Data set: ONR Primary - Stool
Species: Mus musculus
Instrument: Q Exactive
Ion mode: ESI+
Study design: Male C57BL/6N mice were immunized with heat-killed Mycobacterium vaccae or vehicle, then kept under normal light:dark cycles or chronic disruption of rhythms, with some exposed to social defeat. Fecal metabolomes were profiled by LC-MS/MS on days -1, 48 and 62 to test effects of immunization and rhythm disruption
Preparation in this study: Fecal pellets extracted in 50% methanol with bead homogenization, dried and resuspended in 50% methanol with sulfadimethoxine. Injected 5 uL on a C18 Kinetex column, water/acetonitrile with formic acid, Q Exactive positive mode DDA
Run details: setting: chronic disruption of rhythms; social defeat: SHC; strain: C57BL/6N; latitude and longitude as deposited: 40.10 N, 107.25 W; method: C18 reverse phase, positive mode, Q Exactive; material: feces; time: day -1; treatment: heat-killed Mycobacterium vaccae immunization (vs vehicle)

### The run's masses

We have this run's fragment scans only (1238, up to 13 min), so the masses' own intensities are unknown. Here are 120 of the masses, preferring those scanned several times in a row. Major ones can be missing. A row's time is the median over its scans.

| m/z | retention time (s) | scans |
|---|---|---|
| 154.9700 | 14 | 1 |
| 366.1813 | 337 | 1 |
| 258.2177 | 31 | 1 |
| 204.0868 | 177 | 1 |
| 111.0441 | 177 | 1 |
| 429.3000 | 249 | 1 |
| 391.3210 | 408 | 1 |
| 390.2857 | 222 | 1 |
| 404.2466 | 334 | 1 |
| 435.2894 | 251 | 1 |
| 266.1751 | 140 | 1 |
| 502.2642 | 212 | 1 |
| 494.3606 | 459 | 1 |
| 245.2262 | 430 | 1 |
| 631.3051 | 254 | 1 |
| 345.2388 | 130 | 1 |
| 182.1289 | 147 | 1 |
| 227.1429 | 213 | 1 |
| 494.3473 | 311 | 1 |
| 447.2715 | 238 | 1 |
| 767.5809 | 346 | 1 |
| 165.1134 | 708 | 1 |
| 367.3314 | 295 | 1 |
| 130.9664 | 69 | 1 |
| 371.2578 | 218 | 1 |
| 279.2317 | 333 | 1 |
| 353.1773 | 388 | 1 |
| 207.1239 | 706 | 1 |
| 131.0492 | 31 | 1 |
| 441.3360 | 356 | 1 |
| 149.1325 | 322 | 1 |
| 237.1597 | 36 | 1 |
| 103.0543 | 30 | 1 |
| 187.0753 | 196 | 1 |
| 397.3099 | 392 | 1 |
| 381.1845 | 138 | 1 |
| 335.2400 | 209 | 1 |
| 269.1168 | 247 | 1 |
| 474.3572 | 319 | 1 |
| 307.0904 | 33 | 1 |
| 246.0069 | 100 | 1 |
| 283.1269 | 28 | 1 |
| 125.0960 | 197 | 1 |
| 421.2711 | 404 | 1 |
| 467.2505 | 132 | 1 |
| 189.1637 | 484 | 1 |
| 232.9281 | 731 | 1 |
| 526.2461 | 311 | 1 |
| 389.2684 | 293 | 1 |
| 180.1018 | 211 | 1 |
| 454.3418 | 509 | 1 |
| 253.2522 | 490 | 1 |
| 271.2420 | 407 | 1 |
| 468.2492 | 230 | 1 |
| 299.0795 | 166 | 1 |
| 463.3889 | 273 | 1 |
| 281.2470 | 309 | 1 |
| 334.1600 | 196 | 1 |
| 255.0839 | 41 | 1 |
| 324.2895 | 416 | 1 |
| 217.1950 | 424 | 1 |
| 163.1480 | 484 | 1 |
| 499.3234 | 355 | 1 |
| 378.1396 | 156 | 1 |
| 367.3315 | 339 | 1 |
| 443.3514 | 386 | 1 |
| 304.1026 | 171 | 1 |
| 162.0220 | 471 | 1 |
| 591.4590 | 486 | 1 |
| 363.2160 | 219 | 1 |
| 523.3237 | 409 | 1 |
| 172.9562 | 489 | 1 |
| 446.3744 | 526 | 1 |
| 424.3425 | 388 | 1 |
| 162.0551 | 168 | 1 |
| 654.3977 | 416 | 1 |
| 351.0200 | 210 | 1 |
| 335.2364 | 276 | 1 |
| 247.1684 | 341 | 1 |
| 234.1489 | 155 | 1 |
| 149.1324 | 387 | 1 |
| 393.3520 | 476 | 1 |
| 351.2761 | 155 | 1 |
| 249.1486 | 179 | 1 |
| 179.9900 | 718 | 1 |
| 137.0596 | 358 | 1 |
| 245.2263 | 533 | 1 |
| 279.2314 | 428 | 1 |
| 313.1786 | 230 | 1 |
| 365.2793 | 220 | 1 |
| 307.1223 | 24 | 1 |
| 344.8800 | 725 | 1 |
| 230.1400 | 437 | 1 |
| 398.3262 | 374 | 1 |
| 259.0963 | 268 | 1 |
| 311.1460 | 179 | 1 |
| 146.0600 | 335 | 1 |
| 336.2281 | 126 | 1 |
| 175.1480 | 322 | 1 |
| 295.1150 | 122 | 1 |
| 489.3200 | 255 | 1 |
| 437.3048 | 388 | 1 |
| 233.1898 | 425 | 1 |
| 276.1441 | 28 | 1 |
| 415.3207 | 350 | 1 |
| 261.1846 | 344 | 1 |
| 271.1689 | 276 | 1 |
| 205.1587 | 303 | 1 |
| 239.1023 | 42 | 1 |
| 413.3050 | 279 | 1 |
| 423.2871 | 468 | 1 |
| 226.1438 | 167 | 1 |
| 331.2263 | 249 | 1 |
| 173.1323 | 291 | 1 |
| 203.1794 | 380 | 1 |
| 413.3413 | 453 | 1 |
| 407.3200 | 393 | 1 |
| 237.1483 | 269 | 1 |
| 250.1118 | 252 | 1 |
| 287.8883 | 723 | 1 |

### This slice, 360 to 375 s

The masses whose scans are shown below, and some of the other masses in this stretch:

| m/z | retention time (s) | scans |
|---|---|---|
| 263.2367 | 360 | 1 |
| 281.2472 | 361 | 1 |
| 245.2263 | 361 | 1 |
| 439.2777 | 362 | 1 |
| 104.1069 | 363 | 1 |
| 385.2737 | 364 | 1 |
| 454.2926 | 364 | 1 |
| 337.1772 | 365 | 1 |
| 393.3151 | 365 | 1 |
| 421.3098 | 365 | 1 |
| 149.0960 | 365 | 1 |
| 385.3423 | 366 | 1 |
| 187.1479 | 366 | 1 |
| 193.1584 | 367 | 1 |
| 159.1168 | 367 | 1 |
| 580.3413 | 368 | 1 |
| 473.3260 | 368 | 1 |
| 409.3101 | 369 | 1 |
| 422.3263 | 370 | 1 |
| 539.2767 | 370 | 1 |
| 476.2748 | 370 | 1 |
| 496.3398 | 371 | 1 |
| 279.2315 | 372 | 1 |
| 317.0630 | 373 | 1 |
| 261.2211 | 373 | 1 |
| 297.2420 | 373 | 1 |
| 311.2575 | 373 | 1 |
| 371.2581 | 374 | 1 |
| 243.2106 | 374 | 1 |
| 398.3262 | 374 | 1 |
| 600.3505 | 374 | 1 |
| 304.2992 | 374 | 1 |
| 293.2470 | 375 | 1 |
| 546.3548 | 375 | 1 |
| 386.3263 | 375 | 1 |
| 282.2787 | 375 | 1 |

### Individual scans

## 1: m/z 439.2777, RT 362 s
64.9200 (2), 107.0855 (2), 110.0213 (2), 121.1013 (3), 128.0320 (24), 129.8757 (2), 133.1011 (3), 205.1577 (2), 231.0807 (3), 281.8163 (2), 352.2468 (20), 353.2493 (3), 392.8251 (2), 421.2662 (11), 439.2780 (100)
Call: C21H40N2NaO6+; most likely C21H40N2O6 as [M+Na]+. No structure assigned. Likely class: Carboxylic acids and derivatives.
Ranked candidates for C21H40N2O6 [M+Na]+:
- CCCCCCCCCCCCCC(O)CC(=O)NCC(=O)NC(CO)C(=O)O (in silico) (7%)
- CC(C)CCCCCCCCCCC(O)CC(=O)NCC(=O)NC(CO)C(=O)O (in silico) (5%)
- something else (88%)
Assigned peaks:
- 107.0855 C8H11+
- 110.0213 C3H5NNaO2+
- 121.1013 C9H13+
- 128.0320 C3H7NNaO3+
- 133.1011 C10H13+
- 352.2468 C18H35NNaO4+
- 421.2662 C21H38N2NaO5+
- 439.2780 precursor

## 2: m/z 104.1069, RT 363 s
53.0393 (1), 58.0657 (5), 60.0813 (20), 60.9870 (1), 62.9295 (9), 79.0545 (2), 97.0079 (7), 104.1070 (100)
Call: C5H14NO, seen as [M]+; assigned to Choline, C[N+](C)(C)CCO. Likely class: Organonitrogen compounds.
Ranked candidates for C5H14NO [M]+:
- Choline, C[N+](C)(C)CCO (92%)
- something else (8%)
Assigned peaks:
- 58.0657 C3H8N+ dimethyliminium
- 60.0813 C3H10N+ protonated trimethylamine
- 104.1070 precursor

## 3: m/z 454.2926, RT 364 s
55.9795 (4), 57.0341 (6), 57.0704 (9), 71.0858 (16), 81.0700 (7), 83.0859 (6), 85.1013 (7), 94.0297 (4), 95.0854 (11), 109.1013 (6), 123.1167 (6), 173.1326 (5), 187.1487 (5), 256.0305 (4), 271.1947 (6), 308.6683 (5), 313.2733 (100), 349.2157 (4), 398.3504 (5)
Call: Lipid: LPE 16:0 (C21H44NO7P, [M+H]+).
Assigned peaks:
- 57.0341 C3H5O+
- 57.0704 C4H9+
- 71.0858 C5H11+
- 81.0700 C6H9+
- 83.0859 C6H11+
- 85.1013 C6H13+
- 94.0297 C5H4NO+
- 95.0854 C7H11+
- 109.1013 C8H13+
- 123.1167 C9H15+
- 173.1326 C13H17+
- 187.1487 C14H19+
- 313.2733 C19H37O3+

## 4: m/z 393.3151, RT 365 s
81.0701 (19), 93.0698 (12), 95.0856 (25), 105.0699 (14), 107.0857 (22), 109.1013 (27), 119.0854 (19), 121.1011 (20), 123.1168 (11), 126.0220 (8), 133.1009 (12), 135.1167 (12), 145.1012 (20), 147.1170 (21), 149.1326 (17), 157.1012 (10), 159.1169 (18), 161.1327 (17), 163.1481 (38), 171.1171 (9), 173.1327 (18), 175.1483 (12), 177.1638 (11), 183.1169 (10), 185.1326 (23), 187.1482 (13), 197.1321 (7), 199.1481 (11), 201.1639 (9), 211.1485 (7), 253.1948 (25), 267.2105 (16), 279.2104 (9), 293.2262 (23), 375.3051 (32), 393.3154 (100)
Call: Ion formula C28H41O+; adduct and structure open.
Assigned peaks:
- 81.0701 C6H9+
- 93.0698 C7H9+
- 95.0856 C7H11+
- 105.0699 C8H9+
- 107.0857 C8H11+
- 109.1013 C8H13+
- 119.0854 C9H11+
- 121.1011 C9H13+
- 123.1168 C9H15+
- 133.1009 C10H13+
- 135.1167 C10H15+
- 145.1012 C11H13+
- 147.1170 C11H15+
- 149.1326 C11H17+
- 157.1012 C12H13+
- 159.1169 C12H15+
- 161.1327 C12H17+
- 163.1481 C12H19+
- 171.1171 C13H15+
- 173.1327 C13H17+
- 175.1483 C13H19+
- 177.1638 C13H21+
- 183.1169 C14H15+
- 185.1326 C14H17+
- 187.1482 C14H19+
- 197.1321 C15H17+
- 199.1481 C15H19+
- 201.1639 C15H21+
- 211.1485 C16H19+
- 253.1948 C19H25+
- 267.2105 C20H27+
- 279.2104 C21H27+
- 293.2262 C22H29+
- 375.3051 C28H39+
- 393.3154 precursor

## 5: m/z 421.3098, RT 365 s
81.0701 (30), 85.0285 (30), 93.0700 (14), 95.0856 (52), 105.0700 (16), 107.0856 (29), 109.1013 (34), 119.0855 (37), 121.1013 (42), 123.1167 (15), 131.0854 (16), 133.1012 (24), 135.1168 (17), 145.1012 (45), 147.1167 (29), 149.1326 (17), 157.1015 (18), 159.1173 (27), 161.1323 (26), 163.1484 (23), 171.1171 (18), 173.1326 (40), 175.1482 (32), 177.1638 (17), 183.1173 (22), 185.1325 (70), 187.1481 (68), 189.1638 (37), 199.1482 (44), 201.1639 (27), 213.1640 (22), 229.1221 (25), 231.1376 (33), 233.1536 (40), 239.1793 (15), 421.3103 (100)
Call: Ion formula C29H41O2+; adduct and structure open.
Assigned peaks:
- 81.0701 C6H9+
- 85.0285 C4H5O2+
- 93.0700 C7H9+
- 95.0856 C7H11+
- 105.0700 C8H9+
- 107.0856 C8H11+
- 109.1013 C8H13+
- 119.0855 C9H11+
- 121.1013 C9H13+
- 123.1167 C9H15+
- 131.0854 C10H11+
- 133.1012 C10H13+
- 135.1168 C10H15+
- 145.1012 C11H13+
- 147.1167 C11H15+
- 149.1326 C11H17+
- 157.1015 C12H13+
- 159.1173 C12H15+
- 161.1323 C12H17+
- 163.1484 C12H19+
- 171.1171 C13H15+
- 173.1326 C13H17+
- 175.1482 C13H19+
- 177.1638 C13H21+
- 183.1173 C14H15+
- 185.1325 C14H17+
- 187.1481 C14H19+
- 189.1638 C14H21+
- 199.1482 C15H19+
- 201.1639 C15H21+
- 213.1640 C16H21+
- 229.1221 C15H17O2+
- 231.1376 C15H19O2+
- 233.1536 C15H21O2+
- 239.1793 C18H23+
- 421.3103 precursor

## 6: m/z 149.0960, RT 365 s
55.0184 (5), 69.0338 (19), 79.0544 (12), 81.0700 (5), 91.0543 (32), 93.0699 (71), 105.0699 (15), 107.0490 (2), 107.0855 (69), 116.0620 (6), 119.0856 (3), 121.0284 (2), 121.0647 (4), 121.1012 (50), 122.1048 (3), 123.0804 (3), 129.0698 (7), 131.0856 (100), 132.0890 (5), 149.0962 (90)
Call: Ion formula C10H13O+; adduct and structure open.
Assigned peaks:
- 55.0184 C3H3O+
- 69.0338 C4H5O+
- 79.0544 C6H7+
- 81.0700 C6H9+
- 91.0543 C7H7+
- 93.0699 C7H9+
- 105.0699 C8H9+
- 107.0855 C8H11+
- 121.0647 C8H9O+
- 121.1012 C9H13+
- 131.0856 C10H11+
- 149.0962 precursor

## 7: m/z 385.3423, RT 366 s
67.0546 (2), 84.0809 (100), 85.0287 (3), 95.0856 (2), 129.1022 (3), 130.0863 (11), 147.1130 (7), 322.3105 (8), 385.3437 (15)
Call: C22H45N2O3+; most likely C22H44N2O3 as [M+H]+. No structure assigned. Likely class: Carboxylic acids and derivatives.
Ranked candidates for C22H44N2O3 [M+H]+:
- 2-amino-6-(hexadecanoylamino)hexanoic acid, CCCCCCCCCCCCCCCC(=O)NCCCCC(N)C(=O)O (18%)
- Lys-C16:0, CCCCCCCCCCCCCCCC(=O)NC(CCCCN)C(=O)O (12%)
- something else (70%)
Assigned peaks:
- 84.0809 C5H10N+
- 130.0863 C6H12NO2+
- 147.1130 C6H15N2O2+
- 322.3105 C21H40NO+
- 385.3437 precursor

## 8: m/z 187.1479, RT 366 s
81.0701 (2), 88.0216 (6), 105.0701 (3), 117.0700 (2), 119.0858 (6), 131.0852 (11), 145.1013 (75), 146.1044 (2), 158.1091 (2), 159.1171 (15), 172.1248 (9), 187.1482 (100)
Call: Ion formula C14H19+; adduct and structure open.
Assigned peaks:
- 119.0858 C9H11+
- 131.0852 C10H11+
- 145.1013 C11H13+
- 159.1171 C12H15+
- 172.1248 C13H16+•
- 187.1482 precursor

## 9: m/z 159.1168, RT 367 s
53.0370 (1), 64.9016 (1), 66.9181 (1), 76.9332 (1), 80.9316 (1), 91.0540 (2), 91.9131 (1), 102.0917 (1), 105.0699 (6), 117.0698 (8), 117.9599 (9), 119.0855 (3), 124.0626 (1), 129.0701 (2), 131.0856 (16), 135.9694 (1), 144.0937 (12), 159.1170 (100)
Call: Ion formula C12H15+; adduct and structure open.
Assigned peaks:
- 91.0540 C7H7+
- 105.0699 C8H9+
- 117.0698 C9H9+
- 119.0855 C9H11+
- 129.0701 C10H9+
- 131.0856 C10H11+
- 144.0937 C11H12+•
- 159.1170 precursor

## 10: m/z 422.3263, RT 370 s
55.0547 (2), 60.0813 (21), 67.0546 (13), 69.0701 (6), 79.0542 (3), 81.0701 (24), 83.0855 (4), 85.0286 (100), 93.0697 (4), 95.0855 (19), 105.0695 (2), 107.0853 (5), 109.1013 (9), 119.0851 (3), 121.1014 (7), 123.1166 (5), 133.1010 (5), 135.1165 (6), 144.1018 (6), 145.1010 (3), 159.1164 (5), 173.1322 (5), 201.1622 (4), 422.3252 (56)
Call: Ion formula C25H44NO4+; adduct and structure open. Likely class: Fatty Acyls.
Assigned peaks:
- 60.0813 C3H10N+
- 67.0546 C5H7+
- 69.0701 C5H9+
- 81.0701 C6H9+
- 85.0286 C4H5O2+
- 93.0697 C7H9+
- 95.0855 C7H11+
- 107.0853 C8H11+
- 109.1013 C8H13+
- 121.1014 C9H13+
- 123.1166 C9H15+
- 133.1010 C10H13+
- 135.1165 C10H15+
- 144.1018 C7H14NO2+
- 159.1164 C12H15+
- 173.1322 C13H17+
- 422.3252 precursor

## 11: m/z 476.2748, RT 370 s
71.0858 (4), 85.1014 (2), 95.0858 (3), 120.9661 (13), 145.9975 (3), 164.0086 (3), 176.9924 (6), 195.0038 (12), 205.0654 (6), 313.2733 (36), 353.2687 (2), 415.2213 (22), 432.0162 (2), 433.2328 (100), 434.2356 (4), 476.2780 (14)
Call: [M+Na]+ of LPE 16:0, C21H44NO7P; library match, given at the level the spectrum supports. The spectrum gives chain length, not branching or attachment site. Compound class: lysophosphatidylethanolamine.
Assigned peaks:
- 85.1014 C6H13+
- 95.0858 C7H11+
- 145.9975 C2H6NNaO3P+
- 164.0086 C2H8NNaO4P+
- 176.9924 C3H7NaO5P+
- 195.0038 C3H9NaO6P+
- 313.2733 C19H37O3+
- 415.2213 C19H37NaO6P+
- 433.2328 C19H39NaO7P+
- 476.2780 precursor

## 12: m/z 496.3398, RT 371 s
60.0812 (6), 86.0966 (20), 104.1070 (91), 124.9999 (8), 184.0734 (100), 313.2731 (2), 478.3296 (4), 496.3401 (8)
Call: [M+H]+ of LPC 16:0, C24H50NO7P (rule-based lipid annotation).
Assigned peaks:
- 60.0812 C3H10N+
- 86.0966 C5H12N+
- 104.1070 C5H14NO+
- 124.9999 C2H6O4P+
- 184.0734 C5H15NO4P+
- 478.3296 C24H49NO6P+
- 496.3401 precursor

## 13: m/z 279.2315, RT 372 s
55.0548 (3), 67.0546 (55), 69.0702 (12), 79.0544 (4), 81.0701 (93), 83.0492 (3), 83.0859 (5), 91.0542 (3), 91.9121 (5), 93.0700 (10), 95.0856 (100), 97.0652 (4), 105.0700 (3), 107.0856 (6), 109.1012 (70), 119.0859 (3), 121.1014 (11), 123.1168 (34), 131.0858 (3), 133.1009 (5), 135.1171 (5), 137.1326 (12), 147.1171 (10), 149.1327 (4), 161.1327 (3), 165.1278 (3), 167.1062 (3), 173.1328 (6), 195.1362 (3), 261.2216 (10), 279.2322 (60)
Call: Ion formula C18H31O2+; adduct and structure open. Likely class: Fatty Acyls.
Assigned peaks:
- 67.0546 C5H7+
- 69.0702 C5H9+
- 79.0544 C6H7+
- 81.0701 C6H9+
- 83.0859 C6H11+
- 93.0700 C7H9+
- 95.0856 C7H11+
- 97.0652 C6H9O+
- 107.0856 C8H11+
- 109.1012 C8H13+
- 121.1014 C9H13+
- 123.1168 C9H15+
- 133.1009 C10H13+
- 135.1171 C10H15+
- 137.1326 C10H17+
- 147.1171 C11H15+
- 261.2216 C18H29O+
- 279.2322 precursor

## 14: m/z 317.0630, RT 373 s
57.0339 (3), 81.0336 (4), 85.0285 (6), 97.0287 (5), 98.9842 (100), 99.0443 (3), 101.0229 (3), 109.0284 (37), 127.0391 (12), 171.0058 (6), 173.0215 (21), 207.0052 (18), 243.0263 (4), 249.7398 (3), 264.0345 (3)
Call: Ion formula C9H18O10P+; adduct and structure open.
Assigned peaks:
- 85.0285 C4H5O2+
- 97.0287 C5H5O2+
- 98.9842 H4O4P+
- 109.0284 C6H5O2+
- 127.0391 C6H7O3+
- 171.0058 C3H8O6P+
- 173.0215 C3H10O6P+
- 207.0052 C6H8O6P+

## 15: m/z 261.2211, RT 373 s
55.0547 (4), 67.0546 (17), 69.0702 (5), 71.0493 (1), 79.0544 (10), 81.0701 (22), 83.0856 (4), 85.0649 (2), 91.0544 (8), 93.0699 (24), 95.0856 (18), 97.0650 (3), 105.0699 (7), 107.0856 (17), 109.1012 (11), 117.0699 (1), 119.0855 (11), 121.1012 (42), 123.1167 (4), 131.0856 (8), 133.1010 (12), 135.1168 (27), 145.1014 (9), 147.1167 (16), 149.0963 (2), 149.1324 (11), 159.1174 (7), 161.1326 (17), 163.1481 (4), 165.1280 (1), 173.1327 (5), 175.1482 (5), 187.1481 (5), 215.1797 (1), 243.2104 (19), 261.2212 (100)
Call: Ion formula C18H29O+; adduct and structure open.
Assigned peaks:
- 55.0547 C4H7+
- 67.0546 C5H7+
- 69.0702 C5H9+
- 79.0544 C6H7+
- 81.0701 C6H9+
- 83.0856 C6H11+
- 85.0649 C5H9O+
- 91.0544 C7H7+
- 93.0699 C7H9+
- 95.0856 C7H11+
- 97.0650 C6H9O+
- 105.0699 C8H9+
- 107.0856 C8H11+
- 109.1012 C8H13+
- 119.0855 C9H11+
- 121.1012 C9H13+
- 123.1167 C9H15+
- 131.0856 C10H11+
- 133.1010 C10H13+
- 135.1168 C10H15+
- 145.1014 C11H13+
- 147.1167 C11H15+
- 149.1324 C11H17+
- 159.1174 C12H15+
- 161.1326 C12H17+
- 163.1481 C12H19+
- 173.1327 C13H17+
- 175.1482 C13H19+
- 187.1481 C14H19+
- 243.2104 C18H27+
- 261.2212 precursor

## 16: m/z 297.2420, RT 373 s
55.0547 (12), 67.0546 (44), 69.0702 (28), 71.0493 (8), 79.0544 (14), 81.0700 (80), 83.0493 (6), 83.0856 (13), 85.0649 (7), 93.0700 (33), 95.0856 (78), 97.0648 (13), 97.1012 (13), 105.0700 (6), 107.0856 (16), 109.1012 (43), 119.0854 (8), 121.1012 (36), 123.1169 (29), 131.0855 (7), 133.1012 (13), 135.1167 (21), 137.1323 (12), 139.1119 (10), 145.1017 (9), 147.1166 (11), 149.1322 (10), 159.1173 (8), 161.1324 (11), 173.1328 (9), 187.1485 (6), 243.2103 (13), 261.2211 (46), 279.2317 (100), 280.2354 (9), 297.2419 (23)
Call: Ion formula C18H33O3+; adduct and structure open.
Assigned peaks:
- 55.0547 C4H7+
- 67.0546 C5H7+
- 69.0702 C5H9+
- 71.0493 C4H7O+
- 79.0544 C6H7+
- 81.0700 C6H9+
- 83.0493 C5H7O+
- 83.0856 C6H11+
- 85.0649 C5H9O+
- 93.0700 C7H9+
- 95.0856 C7H11+
- 97.0648 C6H9O+
- 97.1012 C7H13+
- 105.0700 C8H9+
- 107.0856 C8H11+
- 109.1012 C8H13+
- 119.0854 C9H11+
- 121.1012 C9H13+
- 123.1169 C9H15+
- 131.0855 C10H11+
- 133.1012 C10H13+
- 135.1167 C10H15+
- 137.1323 C10H17+
- 139.1119 C9H15O+
- 145.1017 C11H13+
- 147.1166 C11H15+
- 149.1322 C11H17+
- 159.1173 C12H15+
- 161.1324 C12H17+
- 243.2103 C18H27+
- 261.2211 C18H29O+
- 279.2317 C18H31O2+
- 297.2419 precursor

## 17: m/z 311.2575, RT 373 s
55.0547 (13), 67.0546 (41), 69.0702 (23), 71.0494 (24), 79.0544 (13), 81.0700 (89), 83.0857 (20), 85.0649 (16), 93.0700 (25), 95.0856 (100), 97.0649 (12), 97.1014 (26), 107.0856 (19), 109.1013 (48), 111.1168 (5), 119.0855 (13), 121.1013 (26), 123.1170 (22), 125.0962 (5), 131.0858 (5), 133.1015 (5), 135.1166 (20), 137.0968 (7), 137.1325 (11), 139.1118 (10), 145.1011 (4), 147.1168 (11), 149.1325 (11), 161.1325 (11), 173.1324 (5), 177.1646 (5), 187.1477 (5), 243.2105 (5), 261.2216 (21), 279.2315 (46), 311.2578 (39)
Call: Ion formula C19H35O3+; adduct and structure open.
Assigned peaks:
- 55.0547 C4H7+
- 67.0546 C5H7+
- 69.0702 C5H9+
- 71.0494 C4H7O+
- 79.0544 C6H7+
- 81.0700 C6H9+
- 83.0857 C6H11+
- 85.0649 C5H9O+
- 93.0700 C7H9+
- 95.0856 C7H11+
- 97.0649 C6H9O+
- 97.1014 C7H13+
- 107.0856 C8H11+
- 109.1013 C8H13+
- 111.1168 C8H15+
- 119.0855 C9H11+
- 121.1013 C9H13+
- 123.1170 C9H15+
- 125.0962 C8H13O+
- 131.0858 C10H11+
- 133.1015 C10H13+
- 135.1166 C10H15+
- 137.0968 C9H13O+
- 137.1325 C10H17+
- 139.1118 C9H15O+
- 145.1011 C11H13+
- 147.1168 C11H15+
- 149.1325 C11H17+
- 161.1325 C12H17+
- 177.1646 C13H21+
- 243.2105 C18H27+
- 261.2216 C18H29O+
- 279.2315 C18H31O2+
- 311.2578 precursor

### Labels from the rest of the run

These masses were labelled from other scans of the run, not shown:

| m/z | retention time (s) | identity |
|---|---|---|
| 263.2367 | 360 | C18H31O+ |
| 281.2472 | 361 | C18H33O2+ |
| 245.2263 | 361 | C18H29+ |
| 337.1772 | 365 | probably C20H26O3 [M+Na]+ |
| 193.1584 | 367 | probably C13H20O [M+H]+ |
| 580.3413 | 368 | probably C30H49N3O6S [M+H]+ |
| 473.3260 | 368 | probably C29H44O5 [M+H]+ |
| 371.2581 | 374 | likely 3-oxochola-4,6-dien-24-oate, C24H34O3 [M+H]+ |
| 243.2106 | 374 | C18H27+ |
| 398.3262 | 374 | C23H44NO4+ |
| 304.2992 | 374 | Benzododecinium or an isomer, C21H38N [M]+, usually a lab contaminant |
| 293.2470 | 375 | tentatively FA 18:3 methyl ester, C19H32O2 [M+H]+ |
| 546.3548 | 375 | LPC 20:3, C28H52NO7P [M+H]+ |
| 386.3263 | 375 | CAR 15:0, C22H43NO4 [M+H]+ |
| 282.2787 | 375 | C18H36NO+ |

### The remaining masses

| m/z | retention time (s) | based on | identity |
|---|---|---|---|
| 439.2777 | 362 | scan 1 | probably C21H40N2O6 [M+Na]+ |
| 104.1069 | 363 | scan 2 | Choline, C5H14NO [M]+ |
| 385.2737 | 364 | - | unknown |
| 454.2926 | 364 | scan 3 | LPE 16:0, C21H44NO7P [M+H]+ |
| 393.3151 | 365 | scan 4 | C28H41O+ |
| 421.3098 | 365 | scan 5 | C29H41O2+ |
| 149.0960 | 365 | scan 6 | C10H13O+ |
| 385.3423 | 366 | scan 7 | probably C22H44N2O3 [M+H]+ |
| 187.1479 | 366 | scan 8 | C14H19+ |
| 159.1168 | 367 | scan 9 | C12H15+ |
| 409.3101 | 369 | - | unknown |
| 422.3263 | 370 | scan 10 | C25H44NO4+ |
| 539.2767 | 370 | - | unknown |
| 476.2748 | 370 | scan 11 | putatively LPE 16:0, C21H44NO7P [M+Na]+ |
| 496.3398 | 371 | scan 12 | LPC 16:0, C24H50NO7P [M+H]+ |
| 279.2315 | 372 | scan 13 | C18H31O2+ |
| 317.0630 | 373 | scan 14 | C9H18O10P+ |
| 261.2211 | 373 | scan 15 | C18H29O+ |
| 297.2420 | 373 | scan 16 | C18H33O3+ |
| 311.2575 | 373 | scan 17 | C19H35O3+ |
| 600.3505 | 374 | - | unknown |